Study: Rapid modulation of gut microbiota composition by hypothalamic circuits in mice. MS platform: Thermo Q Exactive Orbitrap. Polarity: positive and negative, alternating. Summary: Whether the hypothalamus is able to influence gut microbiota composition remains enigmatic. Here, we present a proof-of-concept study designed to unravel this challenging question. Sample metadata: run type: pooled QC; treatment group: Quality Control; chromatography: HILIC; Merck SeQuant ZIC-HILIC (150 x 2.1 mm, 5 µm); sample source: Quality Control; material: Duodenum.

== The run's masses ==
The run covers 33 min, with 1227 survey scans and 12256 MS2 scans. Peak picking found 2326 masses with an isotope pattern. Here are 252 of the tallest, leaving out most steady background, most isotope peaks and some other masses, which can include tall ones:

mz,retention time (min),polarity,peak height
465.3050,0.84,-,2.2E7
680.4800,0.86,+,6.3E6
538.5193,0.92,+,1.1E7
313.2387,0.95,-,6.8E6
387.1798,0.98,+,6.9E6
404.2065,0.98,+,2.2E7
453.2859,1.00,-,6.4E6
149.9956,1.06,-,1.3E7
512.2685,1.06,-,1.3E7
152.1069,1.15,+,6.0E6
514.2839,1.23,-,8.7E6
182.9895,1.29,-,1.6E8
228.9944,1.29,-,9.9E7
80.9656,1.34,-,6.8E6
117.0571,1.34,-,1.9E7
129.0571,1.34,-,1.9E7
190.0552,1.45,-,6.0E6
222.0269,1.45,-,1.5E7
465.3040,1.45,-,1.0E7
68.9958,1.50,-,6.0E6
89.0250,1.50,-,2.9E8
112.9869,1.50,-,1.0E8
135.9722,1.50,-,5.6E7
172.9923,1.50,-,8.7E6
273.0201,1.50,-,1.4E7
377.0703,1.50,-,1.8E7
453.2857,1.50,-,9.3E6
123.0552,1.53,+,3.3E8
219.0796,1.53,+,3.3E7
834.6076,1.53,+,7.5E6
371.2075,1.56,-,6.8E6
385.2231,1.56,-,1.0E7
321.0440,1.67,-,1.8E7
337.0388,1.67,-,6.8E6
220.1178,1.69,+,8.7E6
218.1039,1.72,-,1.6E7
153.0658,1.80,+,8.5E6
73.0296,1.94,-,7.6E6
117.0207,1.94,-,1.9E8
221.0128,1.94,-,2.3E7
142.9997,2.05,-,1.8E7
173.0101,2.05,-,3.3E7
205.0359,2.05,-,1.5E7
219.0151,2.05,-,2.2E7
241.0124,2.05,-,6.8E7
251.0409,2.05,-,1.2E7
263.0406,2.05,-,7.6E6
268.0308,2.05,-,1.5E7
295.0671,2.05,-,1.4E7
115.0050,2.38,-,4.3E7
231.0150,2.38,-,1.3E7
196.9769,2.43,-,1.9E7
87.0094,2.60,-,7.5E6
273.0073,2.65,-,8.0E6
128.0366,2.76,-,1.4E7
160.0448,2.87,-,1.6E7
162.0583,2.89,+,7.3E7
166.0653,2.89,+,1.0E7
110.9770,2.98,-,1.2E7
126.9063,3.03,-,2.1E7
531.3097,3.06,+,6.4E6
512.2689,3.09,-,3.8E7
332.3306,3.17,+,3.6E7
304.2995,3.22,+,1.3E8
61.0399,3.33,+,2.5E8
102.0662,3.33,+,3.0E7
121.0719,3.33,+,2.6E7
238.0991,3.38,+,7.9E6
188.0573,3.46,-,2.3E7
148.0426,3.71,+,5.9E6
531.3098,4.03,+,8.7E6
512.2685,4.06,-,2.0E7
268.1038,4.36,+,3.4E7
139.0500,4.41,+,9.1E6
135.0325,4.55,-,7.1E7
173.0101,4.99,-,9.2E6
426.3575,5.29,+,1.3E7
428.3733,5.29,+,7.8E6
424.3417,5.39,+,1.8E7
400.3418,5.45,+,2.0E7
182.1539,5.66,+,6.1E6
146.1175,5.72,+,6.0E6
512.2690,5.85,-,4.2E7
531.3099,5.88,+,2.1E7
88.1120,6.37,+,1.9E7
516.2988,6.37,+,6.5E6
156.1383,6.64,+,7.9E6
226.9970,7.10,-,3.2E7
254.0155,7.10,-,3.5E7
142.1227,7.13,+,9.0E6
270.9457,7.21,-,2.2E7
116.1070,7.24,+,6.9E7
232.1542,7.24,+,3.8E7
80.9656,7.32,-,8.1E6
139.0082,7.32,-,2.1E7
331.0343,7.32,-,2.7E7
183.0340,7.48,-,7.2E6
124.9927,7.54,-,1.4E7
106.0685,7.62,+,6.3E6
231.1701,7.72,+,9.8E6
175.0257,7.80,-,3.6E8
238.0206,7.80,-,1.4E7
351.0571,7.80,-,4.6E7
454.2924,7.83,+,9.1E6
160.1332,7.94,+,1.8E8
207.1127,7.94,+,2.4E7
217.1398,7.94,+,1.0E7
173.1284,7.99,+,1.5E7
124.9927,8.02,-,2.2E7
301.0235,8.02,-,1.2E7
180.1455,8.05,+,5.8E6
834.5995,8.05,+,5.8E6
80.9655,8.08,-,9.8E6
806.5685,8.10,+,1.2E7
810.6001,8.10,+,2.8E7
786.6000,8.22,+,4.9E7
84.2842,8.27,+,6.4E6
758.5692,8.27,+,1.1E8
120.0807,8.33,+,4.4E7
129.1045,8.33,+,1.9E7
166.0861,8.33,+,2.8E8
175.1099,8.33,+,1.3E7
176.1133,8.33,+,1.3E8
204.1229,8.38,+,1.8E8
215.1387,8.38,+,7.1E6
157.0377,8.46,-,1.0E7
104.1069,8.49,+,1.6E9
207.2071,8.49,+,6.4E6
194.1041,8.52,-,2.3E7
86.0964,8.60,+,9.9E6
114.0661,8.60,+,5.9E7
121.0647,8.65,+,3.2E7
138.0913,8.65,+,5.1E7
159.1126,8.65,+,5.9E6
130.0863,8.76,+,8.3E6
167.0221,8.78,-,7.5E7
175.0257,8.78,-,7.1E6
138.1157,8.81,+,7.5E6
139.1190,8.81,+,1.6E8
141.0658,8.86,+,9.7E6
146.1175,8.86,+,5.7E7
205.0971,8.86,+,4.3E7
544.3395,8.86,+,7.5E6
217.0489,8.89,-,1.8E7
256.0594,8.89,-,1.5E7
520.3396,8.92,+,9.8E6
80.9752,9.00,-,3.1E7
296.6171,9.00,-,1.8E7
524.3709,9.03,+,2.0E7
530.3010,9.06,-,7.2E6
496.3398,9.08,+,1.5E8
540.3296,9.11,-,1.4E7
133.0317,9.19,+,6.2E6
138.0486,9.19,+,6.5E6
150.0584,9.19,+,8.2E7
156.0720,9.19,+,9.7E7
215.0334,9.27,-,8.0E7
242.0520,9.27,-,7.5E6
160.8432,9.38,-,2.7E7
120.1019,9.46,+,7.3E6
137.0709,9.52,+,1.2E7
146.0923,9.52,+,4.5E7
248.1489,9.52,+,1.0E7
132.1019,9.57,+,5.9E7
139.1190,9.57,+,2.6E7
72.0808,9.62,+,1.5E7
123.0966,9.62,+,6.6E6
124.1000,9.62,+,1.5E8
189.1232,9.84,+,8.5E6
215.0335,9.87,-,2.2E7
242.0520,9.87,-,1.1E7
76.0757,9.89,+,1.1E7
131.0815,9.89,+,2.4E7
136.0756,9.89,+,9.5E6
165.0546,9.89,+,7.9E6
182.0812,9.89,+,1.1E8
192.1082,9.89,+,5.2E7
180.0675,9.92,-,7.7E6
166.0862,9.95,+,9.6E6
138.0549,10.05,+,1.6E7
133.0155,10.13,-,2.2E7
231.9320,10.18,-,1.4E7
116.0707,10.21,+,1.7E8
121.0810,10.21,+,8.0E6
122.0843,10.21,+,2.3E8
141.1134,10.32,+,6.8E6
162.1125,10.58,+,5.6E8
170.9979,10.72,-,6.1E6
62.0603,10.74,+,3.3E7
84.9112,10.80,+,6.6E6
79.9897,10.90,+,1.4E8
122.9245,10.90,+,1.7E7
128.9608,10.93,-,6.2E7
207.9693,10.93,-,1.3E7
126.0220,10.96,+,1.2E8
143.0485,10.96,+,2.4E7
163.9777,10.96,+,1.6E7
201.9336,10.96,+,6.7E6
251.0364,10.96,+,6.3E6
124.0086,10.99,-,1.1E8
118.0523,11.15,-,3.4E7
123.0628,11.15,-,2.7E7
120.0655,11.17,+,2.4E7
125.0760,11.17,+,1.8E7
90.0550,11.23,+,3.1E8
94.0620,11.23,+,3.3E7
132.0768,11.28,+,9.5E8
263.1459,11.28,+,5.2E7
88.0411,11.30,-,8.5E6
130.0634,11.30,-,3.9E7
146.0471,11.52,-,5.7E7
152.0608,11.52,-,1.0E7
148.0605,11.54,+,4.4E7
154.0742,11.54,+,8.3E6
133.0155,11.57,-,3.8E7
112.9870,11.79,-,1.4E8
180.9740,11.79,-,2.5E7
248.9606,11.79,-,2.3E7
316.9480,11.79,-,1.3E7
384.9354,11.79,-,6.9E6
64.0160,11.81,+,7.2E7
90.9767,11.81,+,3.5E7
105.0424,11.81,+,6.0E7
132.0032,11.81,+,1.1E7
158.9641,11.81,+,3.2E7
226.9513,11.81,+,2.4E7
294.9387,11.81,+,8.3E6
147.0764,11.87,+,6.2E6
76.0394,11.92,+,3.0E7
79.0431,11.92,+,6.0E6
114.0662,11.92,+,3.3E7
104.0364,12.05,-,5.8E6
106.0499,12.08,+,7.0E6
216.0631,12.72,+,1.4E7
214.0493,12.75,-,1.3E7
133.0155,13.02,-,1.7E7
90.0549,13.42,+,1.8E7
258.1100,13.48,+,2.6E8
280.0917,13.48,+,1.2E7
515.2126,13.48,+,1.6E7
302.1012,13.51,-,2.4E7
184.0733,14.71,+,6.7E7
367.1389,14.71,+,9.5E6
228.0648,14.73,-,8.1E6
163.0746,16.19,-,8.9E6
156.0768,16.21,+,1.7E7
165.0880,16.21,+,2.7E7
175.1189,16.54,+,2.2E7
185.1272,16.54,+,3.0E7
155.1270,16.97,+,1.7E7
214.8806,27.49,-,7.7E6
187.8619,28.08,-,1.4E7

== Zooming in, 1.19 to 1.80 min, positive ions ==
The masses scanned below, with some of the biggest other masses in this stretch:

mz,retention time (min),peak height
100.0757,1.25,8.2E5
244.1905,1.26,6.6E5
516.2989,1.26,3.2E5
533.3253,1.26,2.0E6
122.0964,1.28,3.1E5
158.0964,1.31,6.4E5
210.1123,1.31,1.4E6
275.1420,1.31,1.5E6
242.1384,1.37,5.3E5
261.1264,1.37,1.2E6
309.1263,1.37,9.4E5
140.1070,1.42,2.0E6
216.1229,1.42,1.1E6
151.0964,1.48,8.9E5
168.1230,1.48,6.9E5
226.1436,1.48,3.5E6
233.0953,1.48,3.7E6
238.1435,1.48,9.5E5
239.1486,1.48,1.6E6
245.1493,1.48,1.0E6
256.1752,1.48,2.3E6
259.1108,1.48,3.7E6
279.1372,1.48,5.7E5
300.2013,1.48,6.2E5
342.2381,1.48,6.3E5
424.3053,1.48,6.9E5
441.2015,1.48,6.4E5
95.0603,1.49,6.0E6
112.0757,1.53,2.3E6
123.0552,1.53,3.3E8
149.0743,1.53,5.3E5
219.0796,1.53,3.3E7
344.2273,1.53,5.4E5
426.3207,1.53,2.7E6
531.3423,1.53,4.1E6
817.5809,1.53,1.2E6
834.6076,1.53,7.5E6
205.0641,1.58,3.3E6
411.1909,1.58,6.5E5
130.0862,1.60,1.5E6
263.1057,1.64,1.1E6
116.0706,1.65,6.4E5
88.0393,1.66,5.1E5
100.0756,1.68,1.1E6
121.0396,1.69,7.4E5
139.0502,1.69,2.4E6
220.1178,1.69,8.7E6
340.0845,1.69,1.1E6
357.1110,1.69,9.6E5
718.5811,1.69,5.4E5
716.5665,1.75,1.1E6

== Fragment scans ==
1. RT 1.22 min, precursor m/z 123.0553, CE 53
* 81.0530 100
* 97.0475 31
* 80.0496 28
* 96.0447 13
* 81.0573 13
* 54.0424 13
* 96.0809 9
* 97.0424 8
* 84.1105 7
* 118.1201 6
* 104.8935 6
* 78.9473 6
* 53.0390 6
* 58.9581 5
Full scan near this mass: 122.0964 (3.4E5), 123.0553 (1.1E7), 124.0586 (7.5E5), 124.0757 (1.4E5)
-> Ion formula C6H7N2O+; adduct and structure open. Some main peaks are unassigned, so the spectrum may be mixed.

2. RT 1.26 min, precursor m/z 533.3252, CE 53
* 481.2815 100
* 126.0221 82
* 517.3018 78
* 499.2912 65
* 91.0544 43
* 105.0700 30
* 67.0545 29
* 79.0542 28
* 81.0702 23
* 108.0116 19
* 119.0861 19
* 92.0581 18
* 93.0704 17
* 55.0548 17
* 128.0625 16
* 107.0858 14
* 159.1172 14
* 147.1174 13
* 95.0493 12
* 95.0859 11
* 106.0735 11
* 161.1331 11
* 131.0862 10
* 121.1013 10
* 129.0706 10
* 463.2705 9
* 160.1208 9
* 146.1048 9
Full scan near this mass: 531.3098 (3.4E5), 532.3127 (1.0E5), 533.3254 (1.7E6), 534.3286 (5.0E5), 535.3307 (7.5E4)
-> Tentative composition C26H49N2O7S+. Confidence 0.71.
Peak assignments:
- 55.0548 C4H7+
- 67.0545 C5H7+
- 79.0542 C6H7+
- 81.0702 C6H9+
- 91.0544 C7H7+
- 93.0704 C7H9+
- 95.0493 C6H7O+
- 95.0859 C7H11+
- 105.0700 C8H9+
- 107.0858 C8H11+
- 108.0116 C2H6NO2S+
- 119.0861 C9H11+
- 121.1013 C9H13+
- 126.0221 C2H8NO3S+
- 128.0625 C10H8+•
- 129.0706 C10H9+
- 131.0862 C10H11+
- 147.1174 C11H15+
- 159.1172 C12H15+
- 161.1331 C12H17+

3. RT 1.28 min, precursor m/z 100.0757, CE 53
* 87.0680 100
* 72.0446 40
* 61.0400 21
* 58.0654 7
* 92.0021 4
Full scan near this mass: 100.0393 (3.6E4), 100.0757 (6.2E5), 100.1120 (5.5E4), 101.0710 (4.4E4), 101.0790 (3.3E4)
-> Ion formula C5H10NO+; adduct and structure open. Confidence 0.94.
Peak assignments:
- 58.0654 C3H8N+
- 72.0446 C3H6NO+
Possible structures (probability):
- Butyl isocyanate, CCCCN=C=O as [M+H]+ 27%
- acetyl-ethyl-methylideneazanium, C=[N+](CC)C(C)=O as [M]+ 15%
- C#[N+]OCCCC as [M]+ (in silico) 3%
- none of these 55%

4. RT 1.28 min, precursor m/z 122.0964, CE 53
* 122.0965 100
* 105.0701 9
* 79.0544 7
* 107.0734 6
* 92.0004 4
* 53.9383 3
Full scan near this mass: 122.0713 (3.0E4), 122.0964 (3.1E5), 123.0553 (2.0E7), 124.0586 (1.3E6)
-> Likely formula C8H11N ([M+H]+, ion C8H12N+). Confidence 0.92.
Peak assignments:
- 79.0544 C6H7+
- 105.0701 C8H9+
- 107.0734 C7H9N+•
- 122.0965 C8H12N+ precursor
Possible structures for C8H11N [M+H]+ (probability):
- 2,5-Xylidine, Cc1ccc(C)c(N)c1 15%
- 3,5-Xylidine, Cc1cc(C)cc(N)c1 8%
- 2,6-Xylidine, Cc1cccc(C)c1N 6%
- 2,3-Xylidine, Cc1cccc(N)c1C 4%
- none of these 67%

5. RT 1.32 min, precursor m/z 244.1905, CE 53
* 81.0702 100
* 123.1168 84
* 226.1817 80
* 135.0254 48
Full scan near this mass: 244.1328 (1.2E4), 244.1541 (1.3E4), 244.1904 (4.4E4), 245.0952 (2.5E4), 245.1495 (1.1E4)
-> Ion formula C13H26NO3+; adduct and structure open. Confidence 0.95.
Peak assignments:
- 81.0702 C6H9+
- 123.1168 C9H15+

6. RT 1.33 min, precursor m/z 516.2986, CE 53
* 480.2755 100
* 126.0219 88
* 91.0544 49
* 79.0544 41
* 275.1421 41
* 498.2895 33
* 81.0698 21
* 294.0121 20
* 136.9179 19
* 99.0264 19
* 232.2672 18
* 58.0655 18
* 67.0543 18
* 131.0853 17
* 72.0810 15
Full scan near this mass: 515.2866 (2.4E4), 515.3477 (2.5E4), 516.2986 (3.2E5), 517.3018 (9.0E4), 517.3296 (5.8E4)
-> Tentative composition C26H46NO7S+. Confidence 0.55.
Peak assignments:
- 58.0655 C3H8N+
- 67.0543 C5H7+
- 72.0810 C4H10N+
- 79.0544 C6H7+
- 81.0698 C6H9+
- 91.0544 C7H7+
- 99.0264 C5H7S+
- 126.0219 C2H8NO3S+
- 131.0853 C10H11+
- 498.2895 C26H44NO6S+
Possible structures for C26H45NO7S [M+H]+ (probability):
- taurohyocholic acid, CC(CCC(=O)NCCS(=O)(=O)O)C1CCC2C3C(O)C(O)C4CC(O)CCC4(C)C3CCC12C 8%
- CC(CCC(=O)NCCS(=O)(=O)O)C1CCC2C3(O)CCC4CC(O)CCC4(C)C3CC(O)C12C 4%
- none of these 88%

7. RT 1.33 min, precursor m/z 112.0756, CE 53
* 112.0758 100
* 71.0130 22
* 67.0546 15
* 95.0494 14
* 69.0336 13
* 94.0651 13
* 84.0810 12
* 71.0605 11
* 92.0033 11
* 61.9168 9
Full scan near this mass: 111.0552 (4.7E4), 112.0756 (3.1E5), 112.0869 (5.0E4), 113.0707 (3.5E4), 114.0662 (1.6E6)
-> Ion formula C6H10NO+; adduct and structure open. Confidence 0.94.
Peak assignments:
- 67.0546 C5H7+
- 69.0336 C4H5O+
- 84.0810 C5H10N+
- 94.0651 C6H8N+
- 95.0494 C6H7O+
- 112.0758 C6H10NO+ precursor
Possible structures (probability):
- 3-Ethylidene-2-pyrrolidone, CC=C1CCNC1=O as [M+H]+ 9%
- 4-methyl-2,3-dihydro-1H-pyridin-6-one, CC1=CC(=O)NCC1 as [M+H]+ 5%
- 2-aminocyclopentanecarboxylic acid, NC1CCCC1C(=O)O as [M+H-H2O]+ 4%
- none of these 82%

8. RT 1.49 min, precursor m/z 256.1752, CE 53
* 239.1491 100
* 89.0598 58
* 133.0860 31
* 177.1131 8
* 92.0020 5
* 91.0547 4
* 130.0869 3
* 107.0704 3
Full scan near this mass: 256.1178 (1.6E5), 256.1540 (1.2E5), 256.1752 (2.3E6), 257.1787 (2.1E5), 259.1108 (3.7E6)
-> [M+NH4]+ of C10H22O6, probably pentaethylene glycol, OCCOCCOCCOCCOCCO. Confidence 0.90. Class: Organooxygen compounds.
Peak assignments:
- 89.0598 C4H9O2+ (*CCOCCO)
- 91.0547 C7H7+
- 133.0860 C6H13O3+ (*CCOCCOCCO)
- 177.1131 C8H17O4+ (*CCOCCOCCOCCO)
- 239.1491 C10H23O6+
Possible structures for C10H22O6 [M+NH4]+ (probability):
- pentaethylene glycol, OCCOCCOCCOCCOCCO 90%
- none of these 10%

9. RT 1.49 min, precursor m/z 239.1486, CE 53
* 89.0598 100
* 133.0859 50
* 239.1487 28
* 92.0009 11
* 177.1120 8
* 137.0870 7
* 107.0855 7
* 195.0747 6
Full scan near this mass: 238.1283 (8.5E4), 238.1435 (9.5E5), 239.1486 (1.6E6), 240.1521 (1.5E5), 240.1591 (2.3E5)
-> Comes out with scan 8, and the two masses fit one molecule, C10H22O6, as [M+NH4]+ there and [M+H]+ here. The ion is then C10H23O6+.
Peak assignments:
- 89.0598 C4H9O2+
- 107.0855 C8H11+
- 133.0859 C6H13O3+
- 177.1120 C8H17O4+
- 239.1487 C10H23O6+ precursor

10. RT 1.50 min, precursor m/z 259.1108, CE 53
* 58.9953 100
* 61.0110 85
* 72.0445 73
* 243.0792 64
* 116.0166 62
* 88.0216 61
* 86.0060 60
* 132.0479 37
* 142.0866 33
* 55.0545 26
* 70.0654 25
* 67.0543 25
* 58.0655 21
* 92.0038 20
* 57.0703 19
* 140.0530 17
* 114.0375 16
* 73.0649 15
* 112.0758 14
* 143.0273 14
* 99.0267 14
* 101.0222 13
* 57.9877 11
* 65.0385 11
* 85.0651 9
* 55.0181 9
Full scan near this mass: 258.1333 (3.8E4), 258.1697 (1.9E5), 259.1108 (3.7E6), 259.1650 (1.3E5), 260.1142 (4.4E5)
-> Tentative composition C11H19N2O3S+. Confidence 0.54.
Peak assignments:
- 55.0181 C3H3O+
- 55.0545 C4H7+
- 57.0703 C4H9+
- 58.0655 C3H8N+
- 58.9953 C2H3S+
- 61.0110 C2H5S+
- 65.0385 C5H5+
- 67.0543 C5H7+
- 70.0654 C4H8N+
- 72.0445 C3H6NO+
- 73.0649 C4H9O+
- 85.0651 C5H9O+
- 86.0060 C3H4NS+
- 88.0216 C3H6NS+
- 99.0267 C5H7S+
- 112.0758 C6H10NO+
- 114.0375 C5H8NS+
- 116.0166 C4H6NOS+
- 132.0479 C5H10NOS+
- 140.0530 C7H10NS+
- 142.0866 C7H12NO2+
- 143.0273 C5H7N2OS+
- 243.0792 C10H15N2O3S+

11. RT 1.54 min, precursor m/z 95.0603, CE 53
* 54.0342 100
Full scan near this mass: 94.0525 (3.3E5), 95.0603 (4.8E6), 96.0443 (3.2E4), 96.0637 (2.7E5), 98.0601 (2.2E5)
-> Ion formula C5H7N2+; adduct and structure open. Confidence 0.97.
Peak assignments:
- 54.0342 C3H4N+

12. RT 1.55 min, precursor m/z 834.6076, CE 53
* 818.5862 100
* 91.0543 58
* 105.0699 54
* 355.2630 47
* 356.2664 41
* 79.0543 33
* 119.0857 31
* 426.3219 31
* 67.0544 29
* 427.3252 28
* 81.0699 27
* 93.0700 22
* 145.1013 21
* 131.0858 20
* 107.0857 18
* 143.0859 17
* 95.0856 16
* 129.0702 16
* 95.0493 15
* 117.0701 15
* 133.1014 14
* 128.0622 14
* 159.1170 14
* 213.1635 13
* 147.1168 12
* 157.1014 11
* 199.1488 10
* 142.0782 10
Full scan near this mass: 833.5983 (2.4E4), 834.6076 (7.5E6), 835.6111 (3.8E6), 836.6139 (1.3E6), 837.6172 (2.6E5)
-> Tentative composition C48H84NO10+. Confidence 0.86. Class: Steroids and steroid derivatives. Another ion of the same compound would help confirm this.
Peak assignments:
- 67.0544 C5H7+
- 79.0543 C6H7+
- 81.0699 C6H9+
- 91.0543 C7H7+
- 93.0700 C7H9+
- 95.0493 C6H7O+
- 95.0856 C7H11+
- 105.0699 C8H9+
- 107.0857 C8H11+
- 117.0701 C9H9+
- 119.0857 C9H11+
- 128.0622 C10H8+•
- 129.0702 C10H9+
- 131.0858 C10H11+
- 133.1014 C10H13+
- 142.0782 C11H10+•
- 143.0859 C11H11+
- 145.1013 C11H13+
- 147.1168 C11H15+
- 157.1014 C12H13+
- 159.1170 C12H15+
- 199.1488 C15H19+
- 213.1635 C16H21+
- 355.2630 C24H35O2+
- 426.3219 C24H44NO5+

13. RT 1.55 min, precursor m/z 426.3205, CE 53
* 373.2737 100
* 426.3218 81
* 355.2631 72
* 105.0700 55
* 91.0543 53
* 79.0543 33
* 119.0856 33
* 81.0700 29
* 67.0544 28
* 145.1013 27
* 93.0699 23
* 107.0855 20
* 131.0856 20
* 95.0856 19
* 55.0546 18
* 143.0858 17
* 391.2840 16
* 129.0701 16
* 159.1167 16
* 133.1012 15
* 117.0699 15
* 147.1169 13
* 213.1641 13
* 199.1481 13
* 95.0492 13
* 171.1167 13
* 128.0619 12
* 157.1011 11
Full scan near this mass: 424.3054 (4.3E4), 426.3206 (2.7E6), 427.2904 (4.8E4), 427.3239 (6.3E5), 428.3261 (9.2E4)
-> Elutes with scan 12, which has this ion among its fragments, so it may be a piece broken off in the ion source. Going by this scan only: Neutral formula C24H40O5 ([M+NH4]+); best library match cholic acid, SMILES CC(CCC(=O)O)C1CCC2C3C(O)CC4CC(O)CCC4(C)C3CC(O)C12C. Stereochemistry is not determined.
Peak assignments:
- 55.0546 C4H7+
- 67.0544 C5H7+
- 79.0543 C6H7+
- 81.0700 C6H9+
- 91.0543 C7H7+
- 93.0699 C7H9+
- 95.0856 C7H11+
- 105.0700 C8H9+
- 107.0855 C8H11+
- 117.0699 C9H9+
- 119.0856 C9H11+
- 131.0856 C10H11+
- 133.1012 C10H13+
- 143.0858 C11H11+
- 145.1013 C11H13+
- 147.1169 C11H15+
- 157.1011 C12H13+
- 159.1167 C12H15+
- 171.1167 C13H15+
- 199.1481 C15H19+
- 213.1641 C16H21+
- 355.2631 C24H35O2+
- 373.2737 C24H37O3+
- 391.2840 C24H39O4+
- 426.3218 C24H44NO5+ precursor

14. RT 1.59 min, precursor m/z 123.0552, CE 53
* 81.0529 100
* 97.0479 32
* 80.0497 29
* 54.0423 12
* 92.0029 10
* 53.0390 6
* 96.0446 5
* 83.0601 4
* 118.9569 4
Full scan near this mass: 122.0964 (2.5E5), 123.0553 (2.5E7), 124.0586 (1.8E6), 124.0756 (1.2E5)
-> Ion formula C6H7N2O+; adduct and structure open. Some main peaks are unassigned, so the spectrum may be mixed.

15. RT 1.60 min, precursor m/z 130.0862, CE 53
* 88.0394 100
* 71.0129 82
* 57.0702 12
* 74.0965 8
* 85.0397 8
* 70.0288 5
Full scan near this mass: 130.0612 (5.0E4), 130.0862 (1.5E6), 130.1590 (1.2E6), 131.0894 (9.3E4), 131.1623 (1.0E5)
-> Likely formula C6H11NO2 ([M+H]+, ion C6H12NO2+). Confidence 0.95.
Peak assignments:
- 57.0702 C4H9+
- 70.0288 C3H4NO+
- 71.0129 C3H3O2+
- 74.0965 C4H12N+
- 88.0394 C3H6NO2+
Possible structures for C6H11NO2 [M+H]+ (probability):
- CC(C)NC(=O)C=CO (in silico) 9%
- 3-propoxyprop-2-enamide, CCCOC=CC(N)=O 3%
- 3-hydroxy-N-propylprop-2-enamide, CCCNC(=O)C=CO 3%
- none of these 85%

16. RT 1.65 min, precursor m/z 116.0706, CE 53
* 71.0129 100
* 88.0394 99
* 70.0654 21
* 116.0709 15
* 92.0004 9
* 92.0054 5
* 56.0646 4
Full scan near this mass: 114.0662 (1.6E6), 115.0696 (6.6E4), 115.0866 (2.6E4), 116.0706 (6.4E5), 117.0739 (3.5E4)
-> Likely formula C5H9NO2 ([M+H]+, ion C5H10NO2+). Confidence 0.96.
Peak assignments:
- 70.0654 C4H8N+
- 71.0129 C3H3O2+
- 88.0394 C3H6NO2+
- 116.0709 C5H10NO2+ precursor

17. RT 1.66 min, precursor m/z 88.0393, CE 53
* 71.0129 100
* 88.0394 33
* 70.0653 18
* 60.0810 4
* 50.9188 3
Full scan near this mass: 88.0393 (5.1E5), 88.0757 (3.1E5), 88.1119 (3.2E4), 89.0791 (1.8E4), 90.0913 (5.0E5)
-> Ion formula C3H6NO2+; adduct and structure open. Confidence 1.00.
Peak assignments:
- 71.0129 C3H3O2+
- 88.0394 C3H6NO2+ precursor

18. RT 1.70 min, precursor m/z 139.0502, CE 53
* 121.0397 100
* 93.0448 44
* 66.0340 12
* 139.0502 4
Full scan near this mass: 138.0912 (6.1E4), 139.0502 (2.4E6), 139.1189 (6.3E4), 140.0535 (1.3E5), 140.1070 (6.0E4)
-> [M+H]+ of C6H6N2O2; probably Urocanic acid, O=C(O)C=Cc1cnc[nH]1 or a near isomer. Confidence 0.73. Class: Azoles.
Peak assignments:
- 66.0340 C4H4N+
- 93.0448 C5H5N2+
- 121.0397 C6H5N2O+
- 139.0502 C6H7N2O2+ precursor
Possible structures for C6H6N2O2 [M+H]+ (probability):
- Urocanic acid, O=C(O)C=Cc1cnc[nH]1 39%
- none of these 61%

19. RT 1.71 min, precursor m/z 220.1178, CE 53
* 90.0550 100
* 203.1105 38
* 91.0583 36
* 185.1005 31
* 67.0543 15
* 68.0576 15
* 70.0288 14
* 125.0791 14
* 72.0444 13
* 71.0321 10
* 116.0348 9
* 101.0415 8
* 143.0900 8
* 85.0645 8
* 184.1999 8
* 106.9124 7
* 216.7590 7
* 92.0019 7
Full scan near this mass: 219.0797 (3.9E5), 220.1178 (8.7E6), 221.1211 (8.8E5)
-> [M+H]+ of C9H17NO5, probably pantothenic acid, CC(C)(CO)C(O)C(=O)NCCC(=O)O. Some main peaks are unassigned, so the spectrum may be mixed.

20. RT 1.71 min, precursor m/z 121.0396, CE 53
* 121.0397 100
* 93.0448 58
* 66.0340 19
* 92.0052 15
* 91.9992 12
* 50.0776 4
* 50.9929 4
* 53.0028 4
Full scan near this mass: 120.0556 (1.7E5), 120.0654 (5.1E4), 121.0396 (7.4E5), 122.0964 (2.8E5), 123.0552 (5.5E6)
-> Elutes with scan 18, and together they fit one molecule, C6H6N2O2, as [M+H]+ there and [M+H-H2O]+ here. The ion is then C6H5N2O+.
Peak assignments:
- 53.0028 C3HO+
- 66.0340 C4H4N+
- 93.0448 C5H5N2+
- 121.0397 C6H5N2O+ precursor

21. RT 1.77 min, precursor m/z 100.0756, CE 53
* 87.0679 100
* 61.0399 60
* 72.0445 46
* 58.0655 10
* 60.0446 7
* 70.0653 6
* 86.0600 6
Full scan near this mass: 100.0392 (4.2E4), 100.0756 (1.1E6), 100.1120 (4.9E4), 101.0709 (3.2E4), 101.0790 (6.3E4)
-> Ion formula C5H10NO+; adduct and structure open. Confidence 0.90.
Peak assignments:
- 58.0655 C3H8N+
- 60.0446 C2H6NO+
- 70.0653 C4H8N+
- 72.0445 C3H6NO+
- 86.0600 C4H8NO+

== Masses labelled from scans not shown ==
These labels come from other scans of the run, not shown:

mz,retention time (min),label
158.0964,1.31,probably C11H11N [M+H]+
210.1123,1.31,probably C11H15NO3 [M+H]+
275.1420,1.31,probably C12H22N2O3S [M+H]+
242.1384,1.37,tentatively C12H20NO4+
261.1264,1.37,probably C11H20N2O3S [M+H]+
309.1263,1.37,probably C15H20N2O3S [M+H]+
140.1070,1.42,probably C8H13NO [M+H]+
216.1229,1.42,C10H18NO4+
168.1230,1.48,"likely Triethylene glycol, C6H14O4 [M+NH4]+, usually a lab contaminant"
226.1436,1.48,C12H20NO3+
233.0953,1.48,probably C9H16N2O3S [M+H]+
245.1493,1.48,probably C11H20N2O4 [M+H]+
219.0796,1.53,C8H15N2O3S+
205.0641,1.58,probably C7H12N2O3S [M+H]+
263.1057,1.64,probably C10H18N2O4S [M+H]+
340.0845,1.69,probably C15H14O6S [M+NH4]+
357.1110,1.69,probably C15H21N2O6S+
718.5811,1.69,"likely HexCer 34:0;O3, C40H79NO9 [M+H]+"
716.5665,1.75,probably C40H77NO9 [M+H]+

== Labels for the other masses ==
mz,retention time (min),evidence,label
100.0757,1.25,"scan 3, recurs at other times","C5H10NO+ (perhaps background, or a peak's tail)"
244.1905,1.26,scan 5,C13H26NO3+
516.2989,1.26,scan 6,tentatively C26H46NO7S+
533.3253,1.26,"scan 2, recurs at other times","tentatively C26H49N2O7S+ (perhaps background, or a peak's tail)"
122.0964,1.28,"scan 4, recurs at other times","probably C8H11N [M+H]+ (perhaps background, or a peak's tail)"
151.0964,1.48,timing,"probably [M+H]+ of the molecule that gives 168.1230 (likely Triethylene glycol), usually a lab contaminant"
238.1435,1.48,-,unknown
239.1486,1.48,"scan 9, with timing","probably [M+H]+ of the molecule that gives 256.1752 (likely pentaethylene glycol), usually a lab contaminant"
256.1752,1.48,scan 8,"likely pentaethylene glycol, C10H22O6 [M+NH4]+, usually a lab contaminant"
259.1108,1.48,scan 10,tentatively C11H19N2O3S+
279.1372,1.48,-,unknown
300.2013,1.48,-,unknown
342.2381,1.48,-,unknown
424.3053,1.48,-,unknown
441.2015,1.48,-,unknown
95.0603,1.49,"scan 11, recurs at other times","C5H7N2+ (perhaps background, or a peak's tail)"
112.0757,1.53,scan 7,C6H10NO+
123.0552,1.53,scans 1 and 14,probably C6H7N2O+ (the spectrum may be mixed)
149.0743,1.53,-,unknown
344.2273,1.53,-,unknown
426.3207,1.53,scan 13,"putatively cholic acid, C24H40O5 [M+NH4]+"
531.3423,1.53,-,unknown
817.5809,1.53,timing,probably [2M+H]+ of the molecule that gives 426.3207 (putatively cholic acid)
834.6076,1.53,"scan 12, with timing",probably [2M+NH4]+ of the molecule that gives 426.3207 (putatively cholic acid)
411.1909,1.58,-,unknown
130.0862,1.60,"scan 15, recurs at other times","probably C6H11NO2 [M+H]+ (perhaps background, or a peak's tail)"
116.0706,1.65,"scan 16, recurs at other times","probably C5H9NO2 [M+H]+ (perhaps background, or a peak's tail)"
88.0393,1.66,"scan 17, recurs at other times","C3H6NO2+ (perhaps background, or a peak's tail)"
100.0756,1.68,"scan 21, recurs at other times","C5H10NO+ (perhaps background, or a peak's tail)"
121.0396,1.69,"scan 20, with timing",probably [M+H-H2O]+ of the molecule that gives 139.0502 (likely Urocanic acid or an isomer)
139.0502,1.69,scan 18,"likely Urocanic acid or an isomer, C6H6N2O2 [M+H]+"
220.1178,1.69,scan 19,"likely pantothenic acid, C9H17NO5 [M+H]+ (the spectrum may be mixed)"

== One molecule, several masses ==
- At 1.48 min, 2 masses probably come from one molecule, likely pentaethylene glycol (C10H22O6), usually a lab contaminant: 256.1752 [M+NH4]+ and 239.1486 [M+H]+.
- At 1.48 min, 2 masses probably come from one molecule, likely Triethylene glycol (C6H14O4), usually a lab contaminant: 168.1230 [M+NH4]+ and 151.0964 [M+H]+.
- At 1.53 min, 3 masses probably come from one molecule, putatively cholic acid (C24H40O5): 426.3207 [M+NH4]+, 817.5809 [2M+H]+ and 834.6076 [2M+NH4]+.
- At 1.69 min, 2 masses probably come from one molecule, likely Urocanic acid or an isomer (C6H6N2O2): 139.0502 [M+H]+ and 121.0396 [M+H-H2O]+.